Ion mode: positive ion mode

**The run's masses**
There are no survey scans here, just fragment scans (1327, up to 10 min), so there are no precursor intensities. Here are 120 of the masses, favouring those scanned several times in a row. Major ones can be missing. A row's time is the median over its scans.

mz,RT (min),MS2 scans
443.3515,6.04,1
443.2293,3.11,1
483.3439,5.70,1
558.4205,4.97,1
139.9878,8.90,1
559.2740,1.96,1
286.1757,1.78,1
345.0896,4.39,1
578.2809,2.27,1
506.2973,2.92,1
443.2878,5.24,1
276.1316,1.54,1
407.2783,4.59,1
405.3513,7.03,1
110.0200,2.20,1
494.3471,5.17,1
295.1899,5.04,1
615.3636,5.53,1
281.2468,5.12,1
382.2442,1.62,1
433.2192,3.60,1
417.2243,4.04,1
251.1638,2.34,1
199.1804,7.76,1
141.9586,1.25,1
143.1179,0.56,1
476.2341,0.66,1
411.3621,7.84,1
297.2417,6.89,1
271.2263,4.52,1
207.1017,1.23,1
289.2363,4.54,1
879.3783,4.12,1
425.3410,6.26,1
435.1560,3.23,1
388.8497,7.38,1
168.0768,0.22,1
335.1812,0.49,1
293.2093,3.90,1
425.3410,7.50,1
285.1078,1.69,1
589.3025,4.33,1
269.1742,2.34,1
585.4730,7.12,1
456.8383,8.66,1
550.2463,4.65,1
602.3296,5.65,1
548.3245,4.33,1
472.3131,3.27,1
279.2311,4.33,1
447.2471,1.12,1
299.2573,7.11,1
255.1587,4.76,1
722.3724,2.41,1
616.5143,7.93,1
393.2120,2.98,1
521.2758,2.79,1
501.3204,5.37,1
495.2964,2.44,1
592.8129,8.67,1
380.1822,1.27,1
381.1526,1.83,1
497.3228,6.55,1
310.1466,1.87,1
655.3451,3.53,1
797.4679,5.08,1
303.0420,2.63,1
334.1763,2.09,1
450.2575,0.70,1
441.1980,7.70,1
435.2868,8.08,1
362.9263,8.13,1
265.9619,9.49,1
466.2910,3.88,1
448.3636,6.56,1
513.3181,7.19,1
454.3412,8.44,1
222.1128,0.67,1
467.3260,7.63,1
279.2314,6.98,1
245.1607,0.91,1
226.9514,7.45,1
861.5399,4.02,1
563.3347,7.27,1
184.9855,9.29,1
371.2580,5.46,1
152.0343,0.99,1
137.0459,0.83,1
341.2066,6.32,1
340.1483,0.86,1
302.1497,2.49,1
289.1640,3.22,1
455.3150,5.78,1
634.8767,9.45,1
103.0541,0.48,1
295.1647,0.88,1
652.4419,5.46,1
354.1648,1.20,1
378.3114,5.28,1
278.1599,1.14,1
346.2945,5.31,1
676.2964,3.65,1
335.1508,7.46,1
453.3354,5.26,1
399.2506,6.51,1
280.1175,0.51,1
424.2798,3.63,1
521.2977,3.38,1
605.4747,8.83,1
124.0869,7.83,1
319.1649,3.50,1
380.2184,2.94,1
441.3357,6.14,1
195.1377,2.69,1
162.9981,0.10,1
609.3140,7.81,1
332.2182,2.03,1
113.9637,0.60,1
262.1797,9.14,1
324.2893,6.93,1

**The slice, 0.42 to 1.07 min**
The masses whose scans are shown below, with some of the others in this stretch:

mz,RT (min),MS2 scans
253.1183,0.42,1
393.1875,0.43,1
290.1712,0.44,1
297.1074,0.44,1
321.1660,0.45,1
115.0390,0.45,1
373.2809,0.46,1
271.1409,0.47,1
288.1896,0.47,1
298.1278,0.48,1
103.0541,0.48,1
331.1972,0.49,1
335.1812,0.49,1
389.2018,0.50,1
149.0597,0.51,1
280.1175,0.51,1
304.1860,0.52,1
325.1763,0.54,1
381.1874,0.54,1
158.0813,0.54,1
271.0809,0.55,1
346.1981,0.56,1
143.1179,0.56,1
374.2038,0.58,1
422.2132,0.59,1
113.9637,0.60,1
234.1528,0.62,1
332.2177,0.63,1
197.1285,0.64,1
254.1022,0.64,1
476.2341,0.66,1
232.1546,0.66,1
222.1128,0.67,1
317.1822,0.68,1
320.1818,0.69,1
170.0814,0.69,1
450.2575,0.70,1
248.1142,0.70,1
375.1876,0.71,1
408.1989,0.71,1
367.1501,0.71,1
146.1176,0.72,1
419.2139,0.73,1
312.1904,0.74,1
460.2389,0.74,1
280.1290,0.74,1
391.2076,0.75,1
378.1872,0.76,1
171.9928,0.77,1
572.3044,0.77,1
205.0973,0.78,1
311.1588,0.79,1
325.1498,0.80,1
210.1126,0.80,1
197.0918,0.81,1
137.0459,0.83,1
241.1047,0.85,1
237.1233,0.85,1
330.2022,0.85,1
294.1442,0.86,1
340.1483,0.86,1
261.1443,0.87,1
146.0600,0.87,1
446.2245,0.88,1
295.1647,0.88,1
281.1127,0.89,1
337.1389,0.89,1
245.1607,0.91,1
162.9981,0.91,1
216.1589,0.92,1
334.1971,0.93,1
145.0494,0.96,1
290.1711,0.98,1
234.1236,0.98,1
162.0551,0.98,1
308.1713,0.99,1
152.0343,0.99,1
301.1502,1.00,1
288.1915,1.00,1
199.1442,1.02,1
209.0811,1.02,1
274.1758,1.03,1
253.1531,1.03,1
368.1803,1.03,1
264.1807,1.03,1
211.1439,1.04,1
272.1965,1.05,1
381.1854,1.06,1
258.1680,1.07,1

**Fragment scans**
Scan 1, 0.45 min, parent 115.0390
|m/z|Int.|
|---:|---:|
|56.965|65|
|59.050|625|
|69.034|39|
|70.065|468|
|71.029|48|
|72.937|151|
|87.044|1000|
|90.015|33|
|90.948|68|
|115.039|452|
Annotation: Precursor loses CO to 87.044. Fragments with one fitting formula: 87.044 C4H7O2+, 59.050 C3H7O+.

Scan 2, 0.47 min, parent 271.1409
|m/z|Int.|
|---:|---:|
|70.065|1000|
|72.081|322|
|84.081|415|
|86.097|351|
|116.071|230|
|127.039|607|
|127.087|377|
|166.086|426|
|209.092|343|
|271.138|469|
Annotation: Fragments with one fitting formula: 116.071 C5H10NO2+, 86.097 C5H12N+, 84.081 C5H10N+, 72.081 C4H10N+, 70.065 C4H8N+.

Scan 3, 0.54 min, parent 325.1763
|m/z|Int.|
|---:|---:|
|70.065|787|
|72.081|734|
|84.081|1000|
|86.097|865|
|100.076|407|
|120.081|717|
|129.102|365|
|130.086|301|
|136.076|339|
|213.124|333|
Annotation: Best ion formula, uncertain: C16H25N2O5+.
Fragment ions:
  70.065 C4H8N+
  72.081 C4H10N+
  84.081 C5H10N+
  86.097 C5H12N+
  100.076 C5H10NO+
  120.081 C8H10N+
  129.102 C6H13N2O+
  130.086 C6H12NO2+
  136.076 C8H10NO+
  213.124 C10H17N2O3+

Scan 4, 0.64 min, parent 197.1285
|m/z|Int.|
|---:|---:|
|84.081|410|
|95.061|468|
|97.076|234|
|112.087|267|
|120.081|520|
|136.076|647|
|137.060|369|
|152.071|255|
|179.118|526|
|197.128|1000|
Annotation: Ion formula C10H17N2O2+; adduct and structure open.
Fragment ions:
  84.081 C5H10N+
  95.061 C5H7N2+
  97.076 C5H9N2+
  120.081 C8H10N+
  136.076 C8H10NO+
  137.060 C8H9O2+
  152.071 C8H10NO2+
  179.118 C10H15N2O+
  197.128 C10H17N2O2+ (precursor)

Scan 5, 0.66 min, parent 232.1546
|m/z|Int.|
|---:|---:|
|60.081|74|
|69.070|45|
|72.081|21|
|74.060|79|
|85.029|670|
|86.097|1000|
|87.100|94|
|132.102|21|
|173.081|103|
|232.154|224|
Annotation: Fragments are those of a acylcarnitine. Mass fits CAR 4:0, C11H21NO4, as [M+H]+. Branching and the place of the chain on the backbone are not determined.
Fragment ions:
  60.081 C3H10N+
  69.070 C5H9+
  74.060 C3H8NO+
  85.029 C4H5O2+
  86.097 C5H12N+
  173.081 C8H13O4+
  232.154 C11H22NO4+ (precursor)

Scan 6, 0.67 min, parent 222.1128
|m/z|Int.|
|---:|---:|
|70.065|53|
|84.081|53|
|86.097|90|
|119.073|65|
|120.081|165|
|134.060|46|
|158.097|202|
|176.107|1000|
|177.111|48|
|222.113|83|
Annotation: Ion C12H16NO3+, likely [M+H]+ of C12H15NO3; structure open.
Structure candidates for C12H15NO3 [M+H]+, most likely first:
  3-phenyl-2-(propanoylamino)propanoic acid, CCC(=O)NC(Cc1ccccc1)C(=O)O: 0.07
  2-(2-oxopropylamino)-3-phenylpropanoic acid, CC(=O)CNC(Cc1ccccc1)C(=O)O: 0.04
  not listed: 0.89
Fragment ions:
  70.065 C4H8N+
  84.081 C5H10N+
  86.097 C5H12N+
  120.081 C8H10N+
  134.060 C8H8NO+
  158.097 C11H12N+
  176.107 C11H14NO+
  222.113 C12H16NO3+ (precursor)

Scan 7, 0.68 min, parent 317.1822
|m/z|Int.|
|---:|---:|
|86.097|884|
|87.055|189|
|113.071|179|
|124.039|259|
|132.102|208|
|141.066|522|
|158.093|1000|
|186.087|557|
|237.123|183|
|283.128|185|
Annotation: Ion C13H25N4O5+, likely [M+H]+ of C13H24N4O5; structure open.
Structure candidates for C13H24N4O5 [M+H]+, most likely first:
  Asn-Ala-Ile, CCC(C)C(NC(=O)C(C)NC(=O)C(N)CC(N)=O)C(=O)O: 0.11
  Asn-Ala-Leu, CC(C)CC(NC(=O)C(C)NC(=O)C(N)CC(N)=O)C(=O)O: 0.11
  not listed: 0.78
Fragment ions:
  86.097 C5H12N+
  87.055 C3H7N2O+
  113.071 C5H9N2O+
  124.039 C6H6NO2+
  132.102 C6H14NO2+
  141.066 C6H9N2O2+
  158.093 C6H12N3O2+
  186.087 C7H12N3O3+
  237.123 C12H17N2O3+

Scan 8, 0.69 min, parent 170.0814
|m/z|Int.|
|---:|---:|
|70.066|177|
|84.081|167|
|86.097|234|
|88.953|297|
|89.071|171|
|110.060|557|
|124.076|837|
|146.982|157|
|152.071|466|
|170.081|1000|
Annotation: Ion C8H12NO3+, likely [M+H]+ of C8H11NO3; structure open.
Fragment ions:
  70.066 C4H8N+
  84.081 C5H10N+
  86.097 C5H12N+
  110.060 C6H8NO+
  124.076 C7H10NO+
  152.071 C8H10NO2+
  170.081 C8H12NO3+ (precursor)

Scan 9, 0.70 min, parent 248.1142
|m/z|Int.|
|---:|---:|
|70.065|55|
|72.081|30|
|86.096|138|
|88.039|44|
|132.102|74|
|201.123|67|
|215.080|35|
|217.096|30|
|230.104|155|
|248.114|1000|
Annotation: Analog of aspartylleucine (CC(C)CC(NC(=O)C(N)CC(=O)O)C(=O)O); mass difference +0.9840, +O -HN. (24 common, 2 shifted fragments) Formula C10H17NO6, [M+H]+. The formula is firmer than the structure.
Fragment ions:
  70.065 C4H8N+
  72.081 C4H10N+
  86.096 C5H12N+
  88.039 C3H6NO2+
  132.102 C6H14NO2+
  230.104 C10H16NO5+
  248.114 C10H18NO6+ (precursor)

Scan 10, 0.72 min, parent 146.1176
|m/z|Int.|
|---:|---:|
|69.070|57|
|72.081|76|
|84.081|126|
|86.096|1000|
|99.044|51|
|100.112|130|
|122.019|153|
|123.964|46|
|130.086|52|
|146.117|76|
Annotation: Ion formula C7H16NO2+; adduct and structure open.
Fragment ions:
  69.070 C5H9+
  72.081 C4H10N+
  84.081 C5H10N+
  86.096 C5H12N+
  100.112 C6H14N+
  130.086 C6H12NO2+
  146.117 C7H16NO2+ (precursor)

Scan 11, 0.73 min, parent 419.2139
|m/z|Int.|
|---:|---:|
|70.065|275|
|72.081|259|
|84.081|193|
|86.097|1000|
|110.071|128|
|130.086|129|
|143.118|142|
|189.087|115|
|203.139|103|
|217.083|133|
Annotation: Ion C17H31N4O8+, likely [M+H]+ of C17H30N4O8; structure open.
Fragment ions:
  70.065 C4H8N+
  72.081 C4H10N+
  84.081 C5H10N+
  86.097 C5H12N+
  110.071 C5H8N3+
  130.086 C6H12NO2+
  143.118 C7H15N2O+
  189.087 C7H13N2O4+
  203.139 C9H19N2O3+
  217.083 C8H13N2O5+

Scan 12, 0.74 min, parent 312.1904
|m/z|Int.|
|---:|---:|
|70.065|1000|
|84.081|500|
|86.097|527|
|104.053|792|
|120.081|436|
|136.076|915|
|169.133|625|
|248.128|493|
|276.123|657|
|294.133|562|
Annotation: Best ion formula, uncertain: C15H26N3O4+. This scan alone may not settle the call.
Fragment ions:
  70.065 C4H8N+
  84.081 C5H10N+
  86.097 C5H12N+
  120.081 C8H10N+
  136.076 C8H10NO+
  169.133 C9H17N2O+
  248.128 C14H18NO3+

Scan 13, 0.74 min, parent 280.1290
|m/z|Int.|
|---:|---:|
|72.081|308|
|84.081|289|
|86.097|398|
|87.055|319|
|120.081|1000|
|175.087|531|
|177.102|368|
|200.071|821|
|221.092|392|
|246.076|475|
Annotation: Level 3: C13H17N3O4 | [M+H]+ | asparaginyl-phenylalanine or isomer | OC(=O)C(Cc1ccccc1)NC(=O)C(N)CC(N)=O.
Fragment ions:
  72.081 C4H10N+
  84.081 C5H10N+
  86.097 C5H12N+
  87.055 C3H7N2O+
  120.081 C8H10N+
  175.087 C10H11N2O+
  177.102 C10H13N2O+
  200.071 C12H10NO2+
  221.092 C11H13N2O3+

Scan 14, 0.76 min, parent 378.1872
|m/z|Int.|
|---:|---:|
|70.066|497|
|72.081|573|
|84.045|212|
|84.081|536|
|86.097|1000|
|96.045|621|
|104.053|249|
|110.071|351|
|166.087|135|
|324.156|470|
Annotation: Precursor loses 3 H2O to 324.156. Fragments with one fitting formula: 86.097 C5H12N+, 84.081 C5H10N+, 84.045 C4H6NO+, 72.081 C4H10N+, 70.066 C4H8N+. Candidate ion formulas, none certain: C15H28N3O8+ 0.21.

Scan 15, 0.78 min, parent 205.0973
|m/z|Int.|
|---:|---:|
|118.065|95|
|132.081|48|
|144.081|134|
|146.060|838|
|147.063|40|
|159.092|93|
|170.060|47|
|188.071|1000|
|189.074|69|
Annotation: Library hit: Tryptophan; C11H12N2O2; [M+H]+; NC(Cc1c[nH]c2ccccc12)C(=O)O. Ambiguous: O=C(O)CNCc1c[nH]c2ccccc12 fits too. Compound class: Organoheterocyclic compounds / Indoles and derivatives.
Fragment ions:
  118.065 C8H8N+
  132.081 C9H10N+
  144.081 C10H10N+
  146.060 C9H8NO+
  159.092 C10H11N2+
  170.060 C11H8NO+
  188.071 C11H10NO2+

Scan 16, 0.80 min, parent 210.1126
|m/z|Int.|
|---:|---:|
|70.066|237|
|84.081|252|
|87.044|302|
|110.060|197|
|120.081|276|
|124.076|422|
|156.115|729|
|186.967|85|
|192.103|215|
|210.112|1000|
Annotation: Ion formula C11H16NO3+; adduct and structure open.
Fragment ions:
  70.066 C4H8N+
  84.081 C5H10N+
  87.044 C4H7O2+
  110.060 C6H8NO+
  120.081 C8H10N+
  124.076 C7H10NO+
  192.103 C11H14NO2+
  210.112 C11H16NO3+ (precursor)

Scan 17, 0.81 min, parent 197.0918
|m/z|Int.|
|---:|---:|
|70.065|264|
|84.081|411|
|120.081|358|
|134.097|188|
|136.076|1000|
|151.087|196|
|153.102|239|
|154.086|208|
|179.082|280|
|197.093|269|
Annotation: Ion formula C9H13N2O3+; adduct and structure open.
Fragment ions:
  70.065 C4H8N+
  84.081 C5H10N+
  120.081 C8H10N+
  136.076 C8H10NO+
  151.087 C8H11N2O+
  153.102 C8H13N2O+
  154.086 C8H12NO2+
  179.082 C9H11N2O2+
  197.093 C9H13N2O3+ (precursor)

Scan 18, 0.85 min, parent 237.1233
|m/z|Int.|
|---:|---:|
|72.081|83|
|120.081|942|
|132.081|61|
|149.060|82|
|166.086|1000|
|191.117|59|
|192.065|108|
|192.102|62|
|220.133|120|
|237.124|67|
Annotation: Ion formula C12H17N2O3+; adduct and structure open. Class: Carboxylic acids and derivatives.
Structure candidates for C12H16N2O3 [M+H]+, most likely first:
  Ala-phe, CC(N)C(=O)NC(Cc1ccccc1)C(=O)O: 0.29
  2-(ethylcarbamoylamino)-3-phenylpropanoic acid, CCNC(=O)NC(Cc1ccccc1)C(=O)O: 0.08
  beta-Ala-Phe, NCCC(=O)NC(Cc1ccccc1)C(=O)O: 0.03
  not listed: 0.60
Fragment ions:
  72.081 C4H10N+
  120.081 C8H10N+
  132.081 C9H10N+
  149.060 C9H9O2+
  166.086 C9H12NO2+
  191.117 C11H15N2O+
  192.065 C10H10NO3+
  192.102 C11H14NO2+
  237.124 C12H17N2O3+ (precursor)

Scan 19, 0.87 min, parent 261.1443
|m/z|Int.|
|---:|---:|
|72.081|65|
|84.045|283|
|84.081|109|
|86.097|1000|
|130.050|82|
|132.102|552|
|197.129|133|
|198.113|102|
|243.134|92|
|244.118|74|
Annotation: [M+H]+ of C11H20N2O5. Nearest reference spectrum gamma-Glutamylleucine, CC(C)CC(N=C(O)CCC(N)C(=O)O)C(=O)O; the fit is partial, so an isomer is as likely. Compound class: Organic acids and derivatives / Carboxylic acids and derivatives.
Fragment ions:
  84.045 C4H6NO+
  86.097 C5H12N+
  130.050 C5H8NO3+
  132.102 C6H14NO2+
  198.113 C10H16NO3+
  243.134 C11H19N2O4+
  244.118 C11H18NO5+

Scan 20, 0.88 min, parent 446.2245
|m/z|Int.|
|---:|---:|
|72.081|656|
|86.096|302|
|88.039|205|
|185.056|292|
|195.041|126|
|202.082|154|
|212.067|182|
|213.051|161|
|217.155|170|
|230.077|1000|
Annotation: Ion C18H32N5O8+, likely [M+H]+ of C18H31N5O8; structure open. Class: Polypeptides.
Structure candidates for C18H31N5O8 [M+H]+, most likely first:
  CC(C)C(NC(=O)C(NC(=O)C(CC(N)=O)NC(=O)C(N)CC(=O)O)C(C)C)C(=O)O (in silico): 0.18
  not listed: 0.82
Fragment ions:
  72.081 C4H10N+
  86.096 C5H12N+
  88.039 C3H6NO2+
  185.056 C7H9N2O4+
  195.041 C8H7N2O4+
  202.082 C7H12N3O4+
  212.067 C8H10N3O4+
  213.051 C8H9N2O5+
  217.155 C10H21N2O3+
  230.077 C8H12N3O5+

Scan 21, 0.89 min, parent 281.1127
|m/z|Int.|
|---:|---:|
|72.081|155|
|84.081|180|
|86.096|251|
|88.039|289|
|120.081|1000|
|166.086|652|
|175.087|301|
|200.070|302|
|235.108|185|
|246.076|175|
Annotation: C13H16N2O5, [M+H]+: Asp-Phe or an isomer (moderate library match). NC(CC(=O)O)C(O)=NC(Cc1ccccc1)C(=O)O. Belongs to Organic acids and derivatives > Carboxylic acids and derivatives.
Fragment ions:
  88.039 C3H6NO2+
  120.081 C8H10N+
  166.086 C9H12NO2+
  175.087 C10H11N2O+
  200.070 C12H10NO2+
  235.108 C12H15N2O3+
  246.076 C13H12NO4+

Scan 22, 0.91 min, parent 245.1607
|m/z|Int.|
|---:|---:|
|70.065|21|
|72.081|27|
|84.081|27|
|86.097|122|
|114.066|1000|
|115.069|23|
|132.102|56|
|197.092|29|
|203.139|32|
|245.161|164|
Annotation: Ion C10H21N4O3+, likely [M+H]+ of C10H20N4O3; structure open. Class: Carboxylic acids and derivatives.
Structure candidates for C10H20N4O3 [M+H]+, most likely first:
  CCC(C)C(NC(=O)CN(C)C(=N)N)C(=O)O: 0.11
  CC(C)CC(NC(=O)CN(C)C(=N)N)C(=O)O: 0.10
  not listed: 0.79
Fragment ions:
  86.097 C5H12N+
  114.066 C4H8N3O+
  132.102 C6H14NO2+
  245.161 C10H21N4O3+ (precursor)

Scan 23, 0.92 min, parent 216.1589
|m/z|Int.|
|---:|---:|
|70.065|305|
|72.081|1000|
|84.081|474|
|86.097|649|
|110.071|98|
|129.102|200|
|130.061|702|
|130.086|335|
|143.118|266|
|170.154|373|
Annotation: Ion C11H22NO3+, likely [M+H]+ of C11H21NO3; structure open. Class: Carboxylic acids and derivatives.
Fragment ions:
  70.065 C4H8N+
  72.081 C4H10N+
  84.081 C5H10N+
  86.097 C5H12N+
  130.086 C6H12NO2+
  170.154 C10H20NO+

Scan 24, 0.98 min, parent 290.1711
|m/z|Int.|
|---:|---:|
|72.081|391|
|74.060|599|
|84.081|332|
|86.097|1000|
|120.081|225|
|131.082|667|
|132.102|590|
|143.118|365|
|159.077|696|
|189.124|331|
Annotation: Ion C12H24N3O5+, likely [M+H]+ of C12H23N3O5; structure open. Class: Carboxylic acids and derivatives.
Structure candidates for C12H23N3O5 [M+H]+, most likely first:
  Thr-Gly-Leu, CC(C)CC(NC(=O)CNC(=O)C(N)C(C)O)C(=O)O: 0.29
  Thr-Gly-Ile, CCC(C)C(NC(=O)CNC(=O)C(N)C(C)O)C(=O)O: 0.13
  not listed: 0.58
Fragment ions:
  72.081 C4H10N+
  74.060 C3H8NO+
  84.081 C5H10N+
  86.097 C5H12N+
  120.081 C8H10N+
  131.082 C5H11N2O2+
  132.102 C6H14NO2+
  143.118 C7H15N2O+
  159.077 C6H11N2O3+
  189.124 C8H17N2O3+

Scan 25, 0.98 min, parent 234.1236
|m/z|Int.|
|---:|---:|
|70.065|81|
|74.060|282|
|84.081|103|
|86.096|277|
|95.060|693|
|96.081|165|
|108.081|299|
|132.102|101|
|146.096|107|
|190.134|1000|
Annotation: Best ion formula, uncertain: C12H16N3O2+.
Structure candidates for C12H15N3O2 [M+H]+, most likely first:
  Cc1ccc(C)n1C(Cc1cnc[nH]1)C(=O)O: 0.41
  Cc1cc(C(=O)O)c(C)n1CCc1cnc[nH]1: 0.09
  not listed: 0.50
Fragment ions:
  70.065 C4H8N+
  74.060 C3H8NO+
  84.081 C5H10N+
  86.096 C5H12N+
  95.060 C5H7N2+
  96.081 C6H10N+
  108.081 C7H10N+
  146.096 C10H12N+
  190.134 C11H16N3+

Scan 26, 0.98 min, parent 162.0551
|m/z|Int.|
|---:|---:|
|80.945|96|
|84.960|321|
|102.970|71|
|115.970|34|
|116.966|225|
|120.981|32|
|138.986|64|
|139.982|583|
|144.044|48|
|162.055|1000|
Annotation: Probably not a sample metabolite as such: magnesium adduct ion, MgC3H12N3OS+.

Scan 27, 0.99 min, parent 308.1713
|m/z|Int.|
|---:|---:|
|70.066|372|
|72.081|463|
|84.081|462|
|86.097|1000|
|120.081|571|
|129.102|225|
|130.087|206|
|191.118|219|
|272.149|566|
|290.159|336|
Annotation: Best ion formula, uncertain: C13H26NO7+.
Fragment ions:
  70.066 C4H8N+
  72.081 C4H10N+
  84.081 C5H10N+
  86.097 C5H12N+
  120.081 C8H10N+
  130.087 C6H12NO2+
  272.149 C13H22NO5+
  290.159 C13H24NO6+

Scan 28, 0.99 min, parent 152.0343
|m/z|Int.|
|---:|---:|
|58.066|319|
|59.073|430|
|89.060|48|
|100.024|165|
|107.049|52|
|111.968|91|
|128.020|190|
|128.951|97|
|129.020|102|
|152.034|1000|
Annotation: Fragments with one fitting formula: 89.060 C4H9O2+.

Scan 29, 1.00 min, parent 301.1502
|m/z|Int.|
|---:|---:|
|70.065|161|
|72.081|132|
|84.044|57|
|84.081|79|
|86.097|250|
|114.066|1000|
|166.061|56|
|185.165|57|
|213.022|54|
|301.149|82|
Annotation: Ion C12H21N4O5+, likely [M+H]+ of C12H20N4O5; structure open.
Fragment ions:
  70.065 C4H8N+
  72.081 C4H10N+
  84.044 C4H6NO+
  84.081 C5H10N+
  86.097 C5H12N+
  114.066 C4H8N3O+
  166.061 C7H8N3O2+
  185.165 C10H21N2O+
  301.149 C12H21N4O5+ (precursor)

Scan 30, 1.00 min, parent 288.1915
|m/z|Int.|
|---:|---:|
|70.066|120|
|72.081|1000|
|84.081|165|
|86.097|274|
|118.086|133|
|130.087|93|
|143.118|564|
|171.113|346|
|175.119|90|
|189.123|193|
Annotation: Tentatively Val-Ala-Val, CC(NC(=O)C(N)C(C)C)C(=O)NC(C(=O)O)C(C)C or a related isomer (C13H25N3O4, [M+H]+). Class: Polypeptides.
Fragment ions:
  70.066 C4H8N+
  72.081 C4H10N+
  84.081 C5H10N+
  86.097 C5H12N+
  118.086 C5H12NO2+
  130.087 C6H12NO2+
  143.118 C7H15N2O+
  171.113 C8H15N2O2+
  189.123 C8H17N2O3+

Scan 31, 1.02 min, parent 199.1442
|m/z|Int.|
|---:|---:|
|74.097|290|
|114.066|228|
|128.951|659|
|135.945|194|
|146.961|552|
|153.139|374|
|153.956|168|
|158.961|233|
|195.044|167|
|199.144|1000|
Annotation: Best ion formula, uncertain: C10H19N2O2+. This ion alone may not settle the call.

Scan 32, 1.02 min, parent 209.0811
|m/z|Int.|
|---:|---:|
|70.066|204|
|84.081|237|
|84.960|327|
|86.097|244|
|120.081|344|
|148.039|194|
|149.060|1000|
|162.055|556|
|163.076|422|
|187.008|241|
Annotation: Precursor loses CH2O2 to 163.076, C2H4O2 to 149.060. Fragments with one fitting formula: 70.066 C4H8N+.

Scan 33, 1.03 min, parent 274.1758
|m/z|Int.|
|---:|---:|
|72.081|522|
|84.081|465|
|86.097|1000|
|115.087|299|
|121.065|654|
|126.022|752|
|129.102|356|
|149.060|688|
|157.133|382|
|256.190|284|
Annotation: Ion C12H24N3O4+, likely [M+H]+ of C12H23N3O4; structure open.
Fragment ions:
  72.081 C4H10N+
  84.081 C5H10N+
  86.097 C5H12N+
  115.087 C5H11N2O+
  121.065 C8H9O+
  129.102 C6H13N2O+
  149.060 C9H9O2+
  157.133 C8H17N2O+

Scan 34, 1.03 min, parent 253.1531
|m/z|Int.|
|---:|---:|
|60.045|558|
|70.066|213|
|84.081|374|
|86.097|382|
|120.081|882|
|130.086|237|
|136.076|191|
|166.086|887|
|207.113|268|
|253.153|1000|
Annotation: Best ion formula, uncertain: C11H22N2NaO3+. Class: Carboxylic acids and derivatives.
Fragment ions:
  60.045 C2H6NO+
  70.066 C4H8N+
  84.081 C5H10N+
  86.097 C5H12N+
  120.081 C8H10N+
  130.086 C6H12NO2+
  136.076 C8H10NO+
  166.086 C9H12NO2+
  253.153 C11H22N2NaO3+ (precursor)

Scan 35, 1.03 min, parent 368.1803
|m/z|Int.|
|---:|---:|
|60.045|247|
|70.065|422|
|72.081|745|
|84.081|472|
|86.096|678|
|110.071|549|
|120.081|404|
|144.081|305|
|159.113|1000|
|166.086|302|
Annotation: Tentatively Ser-Val-Tyr, CC(C)C(NC(=O)C(N)CO)C(=O)NC(Cc1ccc(O)cc1)C(=O)O or a related isomer (C17H25N3O6, [M+H]+).
Structure candidates for C17H25N3O6 [M+H]+, most likely first:
  Ser-Val-Tyr, CC(C)C(NC(=O)C(N)CO)C(=O)NC(Cc1ccc(O)cc1)C(=O)O: 0.28
  Val-Ser-Tyr, CC(C)C(N)C(=O)NC(CO)C(=O)NC(Cc1ccc(O)cc1)C(=O)O: 0.05
  not listed: 0.67
Fragment ions:
  60.045 C2H6NO+
  70.065 C4H8N+
  72.081 C4H10N+
  84.081 C5H10N+
  86.096 C5H12N+
  110.071 C5H8N3+
  120.081 C8H10N+
  144.081 C10H10N+
  159.113 C7H15N2O2+
  166.086 C9H12NO2+

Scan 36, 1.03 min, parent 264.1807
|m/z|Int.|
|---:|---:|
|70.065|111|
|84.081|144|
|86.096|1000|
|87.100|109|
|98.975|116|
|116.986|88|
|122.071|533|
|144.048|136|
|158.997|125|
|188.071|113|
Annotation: Fragments with one fitting formula: 86.096 C5H12N+, 84.081 C5H10N+, 70.065 C4H8N+.

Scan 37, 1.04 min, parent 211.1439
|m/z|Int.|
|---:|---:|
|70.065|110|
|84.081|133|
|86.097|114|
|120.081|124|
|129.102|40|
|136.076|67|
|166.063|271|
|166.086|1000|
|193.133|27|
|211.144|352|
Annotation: Ion formula C11H19N2O2+; adduct and structure open.
Fragment ions:
  70.065 C4H8N+
  84.081 C5H10N+
  86.097 C5H12N+
  120.081 C8H10N+
  136.076 C8H10NO+
  166.086 C9H12NO2+
  211.144 C11H19N2O2+ (precursor)

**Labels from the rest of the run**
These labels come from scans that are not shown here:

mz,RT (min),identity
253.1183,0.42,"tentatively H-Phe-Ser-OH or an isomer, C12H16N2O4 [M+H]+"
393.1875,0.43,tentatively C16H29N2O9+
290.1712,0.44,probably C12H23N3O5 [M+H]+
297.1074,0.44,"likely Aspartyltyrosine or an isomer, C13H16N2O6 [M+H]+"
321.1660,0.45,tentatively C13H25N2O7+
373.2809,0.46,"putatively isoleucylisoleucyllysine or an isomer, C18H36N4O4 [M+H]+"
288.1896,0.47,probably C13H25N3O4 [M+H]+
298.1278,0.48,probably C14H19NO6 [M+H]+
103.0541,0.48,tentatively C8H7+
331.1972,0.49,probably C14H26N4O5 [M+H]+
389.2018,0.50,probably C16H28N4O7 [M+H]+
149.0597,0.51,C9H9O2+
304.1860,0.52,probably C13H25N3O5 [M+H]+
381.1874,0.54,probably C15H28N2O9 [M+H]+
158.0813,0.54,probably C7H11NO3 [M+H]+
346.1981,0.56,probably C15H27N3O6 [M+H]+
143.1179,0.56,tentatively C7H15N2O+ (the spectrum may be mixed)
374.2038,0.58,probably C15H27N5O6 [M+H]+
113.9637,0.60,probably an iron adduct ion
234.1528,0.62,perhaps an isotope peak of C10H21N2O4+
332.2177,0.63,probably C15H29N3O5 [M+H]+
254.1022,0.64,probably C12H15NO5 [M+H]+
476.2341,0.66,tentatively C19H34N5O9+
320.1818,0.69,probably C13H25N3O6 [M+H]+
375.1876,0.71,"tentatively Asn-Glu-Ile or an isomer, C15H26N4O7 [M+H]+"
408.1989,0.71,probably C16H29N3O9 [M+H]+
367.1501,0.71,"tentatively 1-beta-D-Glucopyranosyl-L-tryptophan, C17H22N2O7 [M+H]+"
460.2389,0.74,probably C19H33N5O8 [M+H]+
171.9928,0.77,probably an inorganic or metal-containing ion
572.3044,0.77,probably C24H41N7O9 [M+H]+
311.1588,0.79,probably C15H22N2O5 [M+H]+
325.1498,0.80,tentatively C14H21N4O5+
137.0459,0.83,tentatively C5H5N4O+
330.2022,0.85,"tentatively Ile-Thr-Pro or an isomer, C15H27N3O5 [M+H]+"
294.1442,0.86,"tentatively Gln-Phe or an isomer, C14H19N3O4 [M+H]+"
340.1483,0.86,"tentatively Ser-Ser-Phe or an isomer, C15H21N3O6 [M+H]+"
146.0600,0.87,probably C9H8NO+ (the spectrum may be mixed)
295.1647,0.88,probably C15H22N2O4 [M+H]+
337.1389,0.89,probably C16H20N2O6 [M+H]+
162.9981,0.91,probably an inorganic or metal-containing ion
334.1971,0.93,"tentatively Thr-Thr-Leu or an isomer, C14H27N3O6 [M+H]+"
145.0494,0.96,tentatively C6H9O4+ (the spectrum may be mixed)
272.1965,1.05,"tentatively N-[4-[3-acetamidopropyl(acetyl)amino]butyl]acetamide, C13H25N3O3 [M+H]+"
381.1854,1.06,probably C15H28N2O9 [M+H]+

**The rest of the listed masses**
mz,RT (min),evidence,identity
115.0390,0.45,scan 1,not assigned
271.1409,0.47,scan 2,not assigned
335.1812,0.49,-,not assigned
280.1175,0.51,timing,probably [M+H-H2O]+ of the molecule that gives 298.1278 (C14H19NO6)
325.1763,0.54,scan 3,tentatively C16H25N2O5+
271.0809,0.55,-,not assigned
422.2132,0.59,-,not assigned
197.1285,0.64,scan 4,C10H17N2O2+
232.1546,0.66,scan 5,"CAR 4:0, C11H21NO4 [M+H]+"
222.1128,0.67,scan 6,probably C12H15NO3 [M+H]+
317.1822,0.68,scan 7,probably C13H24N4O5 [M+H]+
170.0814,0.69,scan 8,probably C8H11NO3 [M+H]+
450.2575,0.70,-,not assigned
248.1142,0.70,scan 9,probably C10H17NO6 [M+H]+
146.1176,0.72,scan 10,C7H16NO2+
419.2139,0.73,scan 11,probably C17H30N4O8 [M+H]+
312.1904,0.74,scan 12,tentatively C15H26N3O4+
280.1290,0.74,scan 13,"tentatively asparaginyl-phenylalanine or an isomer, C13H17N3O4 [M+H]+"
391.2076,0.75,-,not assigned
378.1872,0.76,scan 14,not assigned
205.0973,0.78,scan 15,"putatively Tryptophan or an isomer, C11H12N2O2 [M+H]+"
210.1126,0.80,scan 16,C11H16NO3+
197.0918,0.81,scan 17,C9H13N2O3+
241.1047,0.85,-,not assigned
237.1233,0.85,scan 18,C12H17N2O3+
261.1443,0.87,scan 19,"tentatively gamma-Glutamylleucine or an isomer, C11H20N2O5 [M+H]+"
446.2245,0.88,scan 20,probably C18H31N5O8 [M+H]+
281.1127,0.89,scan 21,"tentatively Asp-Phe or an isomer, C13H16N2O5 [M+H]+"
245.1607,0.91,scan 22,probably C10H20N4O3 [M+H]+
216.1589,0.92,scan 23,probably C11H21NO3 [M+H]+
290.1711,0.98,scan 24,probably C12H23N3O5 [M+H]+
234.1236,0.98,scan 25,tentatively C12H16N3O2+
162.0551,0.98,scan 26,probably a magnesium adduct ion
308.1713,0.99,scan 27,tentatively C13H26NO7+
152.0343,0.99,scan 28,not assigned
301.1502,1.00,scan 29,probably C12H20N4O5 [M+H]+
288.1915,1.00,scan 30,"tentatively Val-Ala-Val or an isomer, C13H25N3O4 [M+H]+"
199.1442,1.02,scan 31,tentatively C10H19N2O2+
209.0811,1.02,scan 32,not assigned
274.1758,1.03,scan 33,probably C12H23N3O4 [M+H]+
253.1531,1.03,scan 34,tentatively C11H22N2NaO3+
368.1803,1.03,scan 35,"tentatively Ser-Val-Tyr or an isomer, C17H25N3O6 [M+H]+"
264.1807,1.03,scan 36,not assigned
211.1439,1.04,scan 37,C11H19N2O2+
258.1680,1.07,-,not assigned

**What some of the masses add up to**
- At 0.48 min, 2 masses probably come from one molecule, C14H19NO6: 298.1278 [M+H]+ and 280.1175 [M+H-H2O]+.